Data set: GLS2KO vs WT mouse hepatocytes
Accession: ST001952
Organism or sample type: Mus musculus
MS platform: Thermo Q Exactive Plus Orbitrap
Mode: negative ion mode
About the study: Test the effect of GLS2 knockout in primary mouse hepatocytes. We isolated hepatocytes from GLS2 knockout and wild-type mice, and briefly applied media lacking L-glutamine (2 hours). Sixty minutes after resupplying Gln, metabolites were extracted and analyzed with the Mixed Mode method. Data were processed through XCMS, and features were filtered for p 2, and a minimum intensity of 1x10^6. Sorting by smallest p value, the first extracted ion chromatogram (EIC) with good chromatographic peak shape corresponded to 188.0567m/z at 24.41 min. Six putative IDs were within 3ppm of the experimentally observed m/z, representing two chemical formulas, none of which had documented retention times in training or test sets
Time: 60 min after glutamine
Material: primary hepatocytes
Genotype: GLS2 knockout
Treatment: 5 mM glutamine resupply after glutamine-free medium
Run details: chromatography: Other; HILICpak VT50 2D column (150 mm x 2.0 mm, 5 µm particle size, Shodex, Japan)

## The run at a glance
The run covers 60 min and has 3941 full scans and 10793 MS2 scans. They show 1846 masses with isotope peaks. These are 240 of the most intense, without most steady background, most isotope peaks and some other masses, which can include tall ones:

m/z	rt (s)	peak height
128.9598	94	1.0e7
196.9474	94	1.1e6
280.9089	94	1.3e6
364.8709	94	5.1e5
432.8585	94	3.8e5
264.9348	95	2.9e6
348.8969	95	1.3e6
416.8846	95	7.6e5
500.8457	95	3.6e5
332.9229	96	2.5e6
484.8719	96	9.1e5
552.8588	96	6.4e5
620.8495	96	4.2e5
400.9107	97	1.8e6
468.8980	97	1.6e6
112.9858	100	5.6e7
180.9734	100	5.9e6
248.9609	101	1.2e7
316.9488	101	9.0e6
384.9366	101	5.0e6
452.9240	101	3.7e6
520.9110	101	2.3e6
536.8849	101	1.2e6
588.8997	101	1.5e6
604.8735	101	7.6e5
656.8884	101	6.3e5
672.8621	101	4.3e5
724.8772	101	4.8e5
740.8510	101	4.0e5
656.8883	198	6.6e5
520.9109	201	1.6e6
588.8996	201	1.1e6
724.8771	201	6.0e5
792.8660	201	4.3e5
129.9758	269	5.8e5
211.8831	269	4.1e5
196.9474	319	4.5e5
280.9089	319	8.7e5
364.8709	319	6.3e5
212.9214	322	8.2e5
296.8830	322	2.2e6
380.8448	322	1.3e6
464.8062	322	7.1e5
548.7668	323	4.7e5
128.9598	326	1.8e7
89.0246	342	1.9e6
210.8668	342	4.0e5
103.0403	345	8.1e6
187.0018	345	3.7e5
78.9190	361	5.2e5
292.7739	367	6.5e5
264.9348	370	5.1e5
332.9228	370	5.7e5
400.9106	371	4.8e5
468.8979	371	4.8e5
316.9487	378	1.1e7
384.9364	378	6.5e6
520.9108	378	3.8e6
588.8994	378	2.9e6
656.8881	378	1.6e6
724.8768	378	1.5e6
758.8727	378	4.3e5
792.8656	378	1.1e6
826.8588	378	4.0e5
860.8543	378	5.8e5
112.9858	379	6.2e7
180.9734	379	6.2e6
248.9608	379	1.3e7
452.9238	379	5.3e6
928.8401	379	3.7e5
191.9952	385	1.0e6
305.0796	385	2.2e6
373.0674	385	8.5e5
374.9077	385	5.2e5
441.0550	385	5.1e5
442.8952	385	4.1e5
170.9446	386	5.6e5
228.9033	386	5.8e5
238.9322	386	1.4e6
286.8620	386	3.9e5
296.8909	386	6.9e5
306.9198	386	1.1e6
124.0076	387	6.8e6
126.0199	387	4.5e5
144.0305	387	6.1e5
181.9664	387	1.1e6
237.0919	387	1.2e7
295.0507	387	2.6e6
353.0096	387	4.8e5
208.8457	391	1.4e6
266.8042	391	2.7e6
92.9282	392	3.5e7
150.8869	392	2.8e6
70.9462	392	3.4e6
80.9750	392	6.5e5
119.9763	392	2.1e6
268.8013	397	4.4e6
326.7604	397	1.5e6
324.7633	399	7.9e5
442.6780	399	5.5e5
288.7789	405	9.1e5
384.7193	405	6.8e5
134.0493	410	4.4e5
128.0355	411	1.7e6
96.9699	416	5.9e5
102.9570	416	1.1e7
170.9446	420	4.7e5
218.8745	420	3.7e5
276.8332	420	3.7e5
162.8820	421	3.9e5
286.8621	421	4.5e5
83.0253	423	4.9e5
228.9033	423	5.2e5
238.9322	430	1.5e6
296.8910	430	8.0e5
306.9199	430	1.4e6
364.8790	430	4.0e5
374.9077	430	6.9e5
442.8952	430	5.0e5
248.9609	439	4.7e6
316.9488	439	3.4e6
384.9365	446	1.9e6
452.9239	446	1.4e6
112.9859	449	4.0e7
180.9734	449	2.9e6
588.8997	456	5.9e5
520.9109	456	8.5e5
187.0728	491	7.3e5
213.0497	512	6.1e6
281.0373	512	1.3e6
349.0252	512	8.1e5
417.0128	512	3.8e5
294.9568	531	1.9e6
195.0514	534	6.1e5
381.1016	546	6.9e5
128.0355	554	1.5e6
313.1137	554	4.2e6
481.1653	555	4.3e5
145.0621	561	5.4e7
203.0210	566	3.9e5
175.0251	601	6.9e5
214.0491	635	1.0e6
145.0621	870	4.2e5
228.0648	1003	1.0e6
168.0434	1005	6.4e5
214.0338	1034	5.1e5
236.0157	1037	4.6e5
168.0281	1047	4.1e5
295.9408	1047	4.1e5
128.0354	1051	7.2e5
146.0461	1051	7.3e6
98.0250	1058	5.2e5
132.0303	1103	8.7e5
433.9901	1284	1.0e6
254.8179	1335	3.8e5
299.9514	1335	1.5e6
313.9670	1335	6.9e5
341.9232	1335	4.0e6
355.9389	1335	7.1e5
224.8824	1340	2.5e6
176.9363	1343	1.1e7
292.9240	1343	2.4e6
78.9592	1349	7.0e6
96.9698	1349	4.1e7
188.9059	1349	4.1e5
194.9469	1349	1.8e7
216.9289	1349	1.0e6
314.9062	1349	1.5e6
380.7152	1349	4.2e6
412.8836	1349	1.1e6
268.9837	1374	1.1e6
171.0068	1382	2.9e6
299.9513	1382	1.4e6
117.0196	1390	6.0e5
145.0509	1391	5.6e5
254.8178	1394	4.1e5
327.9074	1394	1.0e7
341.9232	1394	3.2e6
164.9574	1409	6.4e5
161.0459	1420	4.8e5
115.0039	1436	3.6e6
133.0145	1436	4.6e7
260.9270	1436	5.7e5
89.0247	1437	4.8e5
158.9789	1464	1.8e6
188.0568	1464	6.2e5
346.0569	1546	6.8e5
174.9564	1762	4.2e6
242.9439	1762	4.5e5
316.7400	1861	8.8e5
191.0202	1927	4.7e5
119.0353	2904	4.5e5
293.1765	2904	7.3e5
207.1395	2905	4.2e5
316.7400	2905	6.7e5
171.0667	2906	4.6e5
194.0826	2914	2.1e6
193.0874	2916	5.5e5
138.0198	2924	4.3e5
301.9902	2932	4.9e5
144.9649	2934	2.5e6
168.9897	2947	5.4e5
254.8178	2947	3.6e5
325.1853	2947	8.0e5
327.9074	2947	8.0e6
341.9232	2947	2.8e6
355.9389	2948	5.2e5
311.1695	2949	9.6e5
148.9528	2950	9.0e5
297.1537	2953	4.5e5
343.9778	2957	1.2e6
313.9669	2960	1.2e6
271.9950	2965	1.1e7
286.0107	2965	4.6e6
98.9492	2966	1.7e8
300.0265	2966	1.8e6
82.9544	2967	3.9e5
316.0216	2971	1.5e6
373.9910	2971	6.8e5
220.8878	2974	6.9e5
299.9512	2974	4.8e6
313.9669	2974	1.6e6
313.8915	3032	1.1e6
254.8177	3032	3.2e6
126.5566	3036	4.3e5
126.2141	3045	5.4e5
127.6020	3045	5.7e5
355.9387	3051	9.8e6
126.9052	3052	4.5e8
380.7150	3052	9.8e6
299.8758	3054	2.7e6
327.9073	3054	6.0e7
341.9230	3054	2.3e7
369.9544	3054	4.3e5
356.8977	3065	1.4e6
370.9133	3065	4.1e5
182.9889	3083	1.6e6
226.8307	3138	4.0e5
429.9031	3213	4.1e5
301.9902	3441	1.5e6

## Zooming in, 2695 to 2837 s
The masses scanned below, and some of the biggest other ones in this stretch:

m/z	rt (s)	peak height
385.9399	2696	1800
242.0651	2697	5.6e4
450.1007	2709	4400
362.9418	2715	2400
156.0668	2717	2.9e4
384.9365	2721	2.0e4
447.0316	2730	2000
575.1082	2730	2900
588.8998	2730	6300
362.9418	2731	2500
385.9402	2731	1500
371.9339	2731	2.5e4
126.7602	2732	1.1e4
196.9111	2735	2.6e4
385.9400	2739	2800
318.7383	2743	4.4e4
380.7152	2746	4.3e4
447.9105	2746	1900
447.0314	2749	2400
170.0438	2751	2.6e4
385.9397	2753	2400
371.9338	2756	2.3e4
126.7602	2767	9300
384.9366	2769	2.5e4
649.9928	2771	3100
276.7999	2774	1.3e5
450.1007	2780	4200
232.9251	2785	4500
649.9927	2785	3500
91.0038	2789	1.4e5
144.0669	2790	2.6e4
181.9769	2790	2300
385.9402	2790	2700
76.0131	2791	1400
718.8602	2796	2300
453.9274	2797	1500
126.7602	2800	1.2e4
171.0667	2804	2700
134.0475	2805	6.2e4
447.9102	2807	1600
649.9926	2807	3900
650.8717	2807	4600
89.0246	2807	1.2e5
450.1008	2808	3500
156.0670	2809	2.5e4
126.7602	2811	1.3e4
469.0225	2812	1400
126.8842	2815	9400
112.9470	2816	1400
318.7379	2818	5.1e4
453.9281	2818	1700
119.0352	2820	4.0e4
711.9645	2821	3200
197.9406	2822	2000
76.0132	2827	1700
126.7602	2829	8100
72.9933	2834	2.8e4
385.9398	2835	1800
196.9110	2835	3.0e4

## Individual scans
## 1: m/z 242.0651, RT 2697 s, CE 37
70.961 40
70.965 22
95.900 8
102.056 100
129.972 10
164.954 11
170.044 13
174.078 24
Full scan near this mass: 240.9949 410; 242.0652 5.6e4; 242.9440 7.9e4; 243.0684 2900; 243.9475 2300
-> Unknown.

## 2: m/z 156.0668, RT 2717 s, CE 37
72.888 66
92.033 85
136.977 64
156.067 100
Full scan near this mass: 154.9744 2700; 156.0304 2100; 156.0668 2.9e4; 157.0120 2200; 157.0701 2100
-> Best ion formula, uncertain: C7H10NO3-. Some main peaks are unassigned, so the spectrum may be mixed.

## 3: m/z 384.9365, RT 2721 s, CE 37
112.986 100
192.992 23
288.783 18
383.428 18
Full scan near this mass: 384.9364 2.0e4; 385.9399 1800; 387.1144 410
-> Likely inorganic or metal-containing ion. (p = 0.65)

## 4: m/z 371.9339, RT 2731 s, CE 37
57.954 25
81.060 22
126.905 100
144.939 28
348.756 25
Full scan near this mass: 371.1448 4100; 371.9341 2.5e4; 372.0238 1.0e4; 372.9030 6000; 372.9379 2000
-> Likely inorganic or metal-containing ion. (p = 0.65)

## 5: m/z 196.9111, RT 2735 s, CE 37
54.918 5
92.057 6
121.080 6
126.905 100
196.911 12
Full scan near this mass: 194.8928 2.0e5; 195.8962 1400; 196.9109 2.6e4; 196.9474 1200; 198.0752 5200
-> Likely inorganic or metal-containing ion. (p = 0.65)

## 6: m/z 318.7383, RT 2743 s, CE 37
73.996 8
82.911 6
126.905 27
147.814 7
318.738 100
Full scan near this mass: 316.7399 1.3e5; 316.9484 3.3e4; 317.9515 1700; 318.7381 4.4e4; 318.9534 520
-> Likely inorganic or metal-containing ion. (p = 0.65)

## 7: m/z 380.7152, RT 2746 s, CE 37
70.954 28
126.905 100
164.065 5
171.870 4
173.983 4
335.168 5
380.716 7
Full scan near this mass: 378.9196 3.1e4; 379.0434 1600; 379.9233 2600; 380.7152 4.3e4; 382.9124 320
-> Likely inorganic or metal-containing ion. (p = 0.65)

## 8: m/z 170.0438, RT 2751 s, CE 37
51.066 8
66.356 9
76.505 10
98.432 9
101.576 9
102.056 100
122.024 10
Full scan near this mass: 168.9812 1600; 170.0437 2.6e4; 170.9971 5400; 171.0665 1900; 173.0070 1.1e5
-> Best ion formula, uncertain: C5H9NNaO4-. Another ion of the same compound would help confirm this. (p = 0.90)

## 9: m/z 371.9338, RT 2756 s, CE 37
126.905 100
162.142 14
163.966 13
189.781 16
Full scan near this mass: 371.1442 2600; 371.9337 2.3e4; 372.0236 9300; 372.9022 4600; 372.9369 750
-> Likely inorganic or metal-containing ion. (p = 0.65)

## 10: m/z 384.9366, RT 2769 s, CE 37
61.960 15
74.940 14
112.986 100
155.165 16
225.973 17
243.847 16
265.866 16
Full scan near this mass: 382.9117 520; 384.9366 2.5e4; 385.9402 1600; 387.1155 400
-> Likely inorganic or metal-containing ion. (p = 0.65)

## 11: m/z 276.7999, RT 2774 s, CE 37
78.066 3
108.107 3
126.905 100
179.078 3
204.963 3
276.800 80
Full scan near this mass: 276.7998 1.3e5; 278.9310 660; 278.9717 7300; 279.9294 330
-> Likely inorganic or metal-containing ion. (p = 0.65)

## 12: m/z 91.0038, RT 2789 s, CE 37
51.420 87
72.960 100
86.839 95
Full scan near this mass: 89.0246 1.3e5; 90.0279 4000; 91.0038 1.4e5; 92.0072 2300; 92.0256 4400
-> Best ion formula, uncertain: C2H3O4-. Another ion of the same compound would help confirm this. Some main peaks are unassigned, so the spectrum may be mixed.

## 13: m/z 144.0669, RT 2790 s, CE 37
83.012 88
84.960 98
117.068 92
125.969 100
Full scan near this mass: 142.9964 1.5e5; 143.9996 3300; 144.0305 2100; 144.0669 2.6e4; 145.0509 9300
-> Composition C6H10NO3-; not identified further. Some main peaks are unassigned, so the spectrum may be mixed.

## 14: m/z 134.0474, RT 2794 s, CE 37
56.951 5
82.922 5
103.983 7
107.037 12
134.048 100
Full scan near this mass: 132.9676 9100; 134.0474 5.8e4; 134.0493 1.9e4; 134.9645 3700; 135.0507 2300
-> Likely formula C5H5N5 ([M-H]-, ion C5H4N5-).

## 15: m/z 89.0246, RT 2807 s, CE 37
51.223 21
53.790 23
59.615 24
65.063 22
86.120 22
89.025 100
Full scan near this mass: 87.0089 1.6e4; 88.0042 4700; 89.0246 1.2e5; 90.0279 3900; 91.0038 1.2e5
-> Composition C3H5O3-; not identified further. A better scan would help confirm this. Some main peaks are unassigned, so the spectrum may be mixed.

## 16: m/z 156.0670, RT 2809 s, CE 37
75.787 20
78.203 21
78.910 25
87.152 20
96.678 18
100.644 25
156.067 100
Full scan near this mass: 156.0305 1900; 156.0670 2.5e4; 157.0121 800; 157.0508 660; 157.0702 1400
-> Composition C7H10NO3-; not identified further. Another ion of the same compound would help confirm this. Some main peaks are unassigned, so the spectrum may be mixed.

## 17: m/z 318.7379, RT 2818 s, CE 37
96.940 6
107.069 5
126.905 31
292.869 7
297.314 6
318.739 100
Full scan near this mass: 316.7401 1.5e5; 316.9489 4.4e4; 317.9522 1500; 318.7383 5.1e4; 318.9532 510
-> Likely inorganic or metal-containing ion. (p = 0.65)

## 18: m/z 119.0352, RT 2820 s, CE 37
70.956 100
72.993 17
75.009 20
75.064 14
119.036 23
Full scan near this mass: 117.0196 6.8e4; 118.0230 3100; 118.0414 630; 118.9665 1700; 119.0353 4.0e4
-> Composition C4H7O4-; not identified further. Some main peaks are unassigned, so the spectrum may be mixed.

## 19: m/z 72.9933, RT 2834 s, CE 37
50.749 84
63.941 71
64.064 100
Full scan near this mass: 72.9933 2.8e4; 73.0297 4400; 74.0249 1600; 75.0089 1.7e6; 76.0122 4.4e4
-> Best ion formula, uncertain: C2HO3-. Another ion of the same compound would help confirm this. Some main peaks are unassigned, so the spectrum may be mixed.

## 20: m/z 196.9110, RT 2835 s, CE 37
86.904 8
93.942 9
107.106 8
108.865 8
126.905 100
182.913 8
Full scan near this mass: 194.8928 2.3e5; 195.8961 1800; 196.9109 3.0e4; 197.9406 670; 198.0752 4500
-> Likely inorganic or metal-containing ion. (p = 0.65)

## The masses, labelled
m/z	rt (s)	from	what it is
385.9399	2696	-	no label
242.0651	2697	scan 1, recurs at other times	no label (perhaps background, or a peak's tail)
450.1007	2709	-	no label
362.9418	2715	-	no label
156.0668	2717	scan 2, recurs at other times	tentatively C7H10NO3- (the spectrum may be mixed) (perhaps background, or a peak's tail)
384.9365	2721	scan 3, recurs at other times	probably an inorganic or metal-containing ion (perhaps background, or a peak's tail)
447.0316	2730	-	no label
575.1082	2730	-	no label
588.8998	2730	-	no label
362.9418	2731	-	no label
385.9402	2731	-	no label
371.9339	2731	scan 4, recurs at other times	probably an inorganic or metal-containing ion (perhaps background, or a peak's tail)
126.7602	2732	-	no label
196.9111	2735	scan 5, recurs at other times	probably an inorganic or metal-containing ion (perhaps background, or a peak's tail)
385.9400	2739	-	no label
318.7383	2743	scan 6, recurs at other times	probably an inorganic or metal-containing ion (perhaps background, or a peak's tail)
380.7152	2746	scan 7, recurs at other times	probably an inorganic or metal-containing ion (perhaps background, or a peak's tail)
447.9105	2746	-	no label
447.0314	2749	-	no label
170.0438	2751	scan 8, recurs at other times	tentatively C5H9NNaO4- (perhaps background, or a peak's tail)
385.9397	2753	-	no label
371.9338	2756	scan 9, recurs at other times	probably an inorganic or metal-containing ion (perhaps background, or a peak's tail)
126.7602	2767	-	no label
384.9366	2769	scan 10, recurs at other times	probably an inorganic or metal-containing ion (perhaps background, or a peak's tail)
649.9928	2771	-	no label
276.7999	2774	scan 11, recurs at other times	probably an inorganic or metal-containing ion (perhaps background, or a peak's tail)
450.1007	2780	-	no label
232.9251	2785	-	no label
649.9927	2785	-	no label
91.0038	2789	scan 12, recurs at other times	tentatively C2H3O4- (the spectrum may be mixed) (perhaps background, or a peak's tail)
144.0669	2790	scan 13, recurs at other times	probably C6H10NO3- (the spectrum may be mixed) (perhaps background, or a peak's tail)
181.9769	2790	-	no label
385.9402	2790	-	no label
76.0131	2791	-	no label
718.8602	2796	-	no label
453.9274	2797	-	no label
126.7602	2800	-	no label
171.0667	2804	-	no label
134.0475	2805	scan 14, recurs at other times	probably C5H5N5 [M-H]- (perhaps background, or a peak's tail)
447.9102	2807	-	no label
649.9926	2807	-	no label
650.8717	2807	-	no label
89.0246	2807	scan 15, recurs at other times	probably C3H5O3- (the spectrum may be mixed) (perhaps background, or a peak's tail)
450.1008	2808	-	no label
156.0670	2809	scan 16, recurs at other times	probably C7H10NO3- (the spectrum may be mixed) (perhaps background, or a peak's tail)
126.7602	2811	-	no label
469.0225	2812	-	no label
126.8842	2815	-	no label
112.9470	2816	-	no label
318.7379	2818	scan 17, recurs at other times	probably an inorganic or metal-containing ion (perhaps background, or a peak's tail)
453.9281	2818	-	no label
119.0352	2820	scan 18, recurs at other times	probably C4H7O4- (the spectrum may be mixed) (perhaps background, or a peak's tail)
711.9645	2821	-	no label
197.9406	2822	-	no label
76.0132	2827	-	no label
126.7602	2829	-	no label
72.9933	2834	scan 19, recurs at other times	tentatively C2HO3- (the spectrum may be mixed) (perhaps background, or a peak's tail)
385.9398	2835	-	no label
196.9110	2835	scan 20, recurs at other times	probably an inorganic or metal-containing ion (perhaps background, or a peak's tail)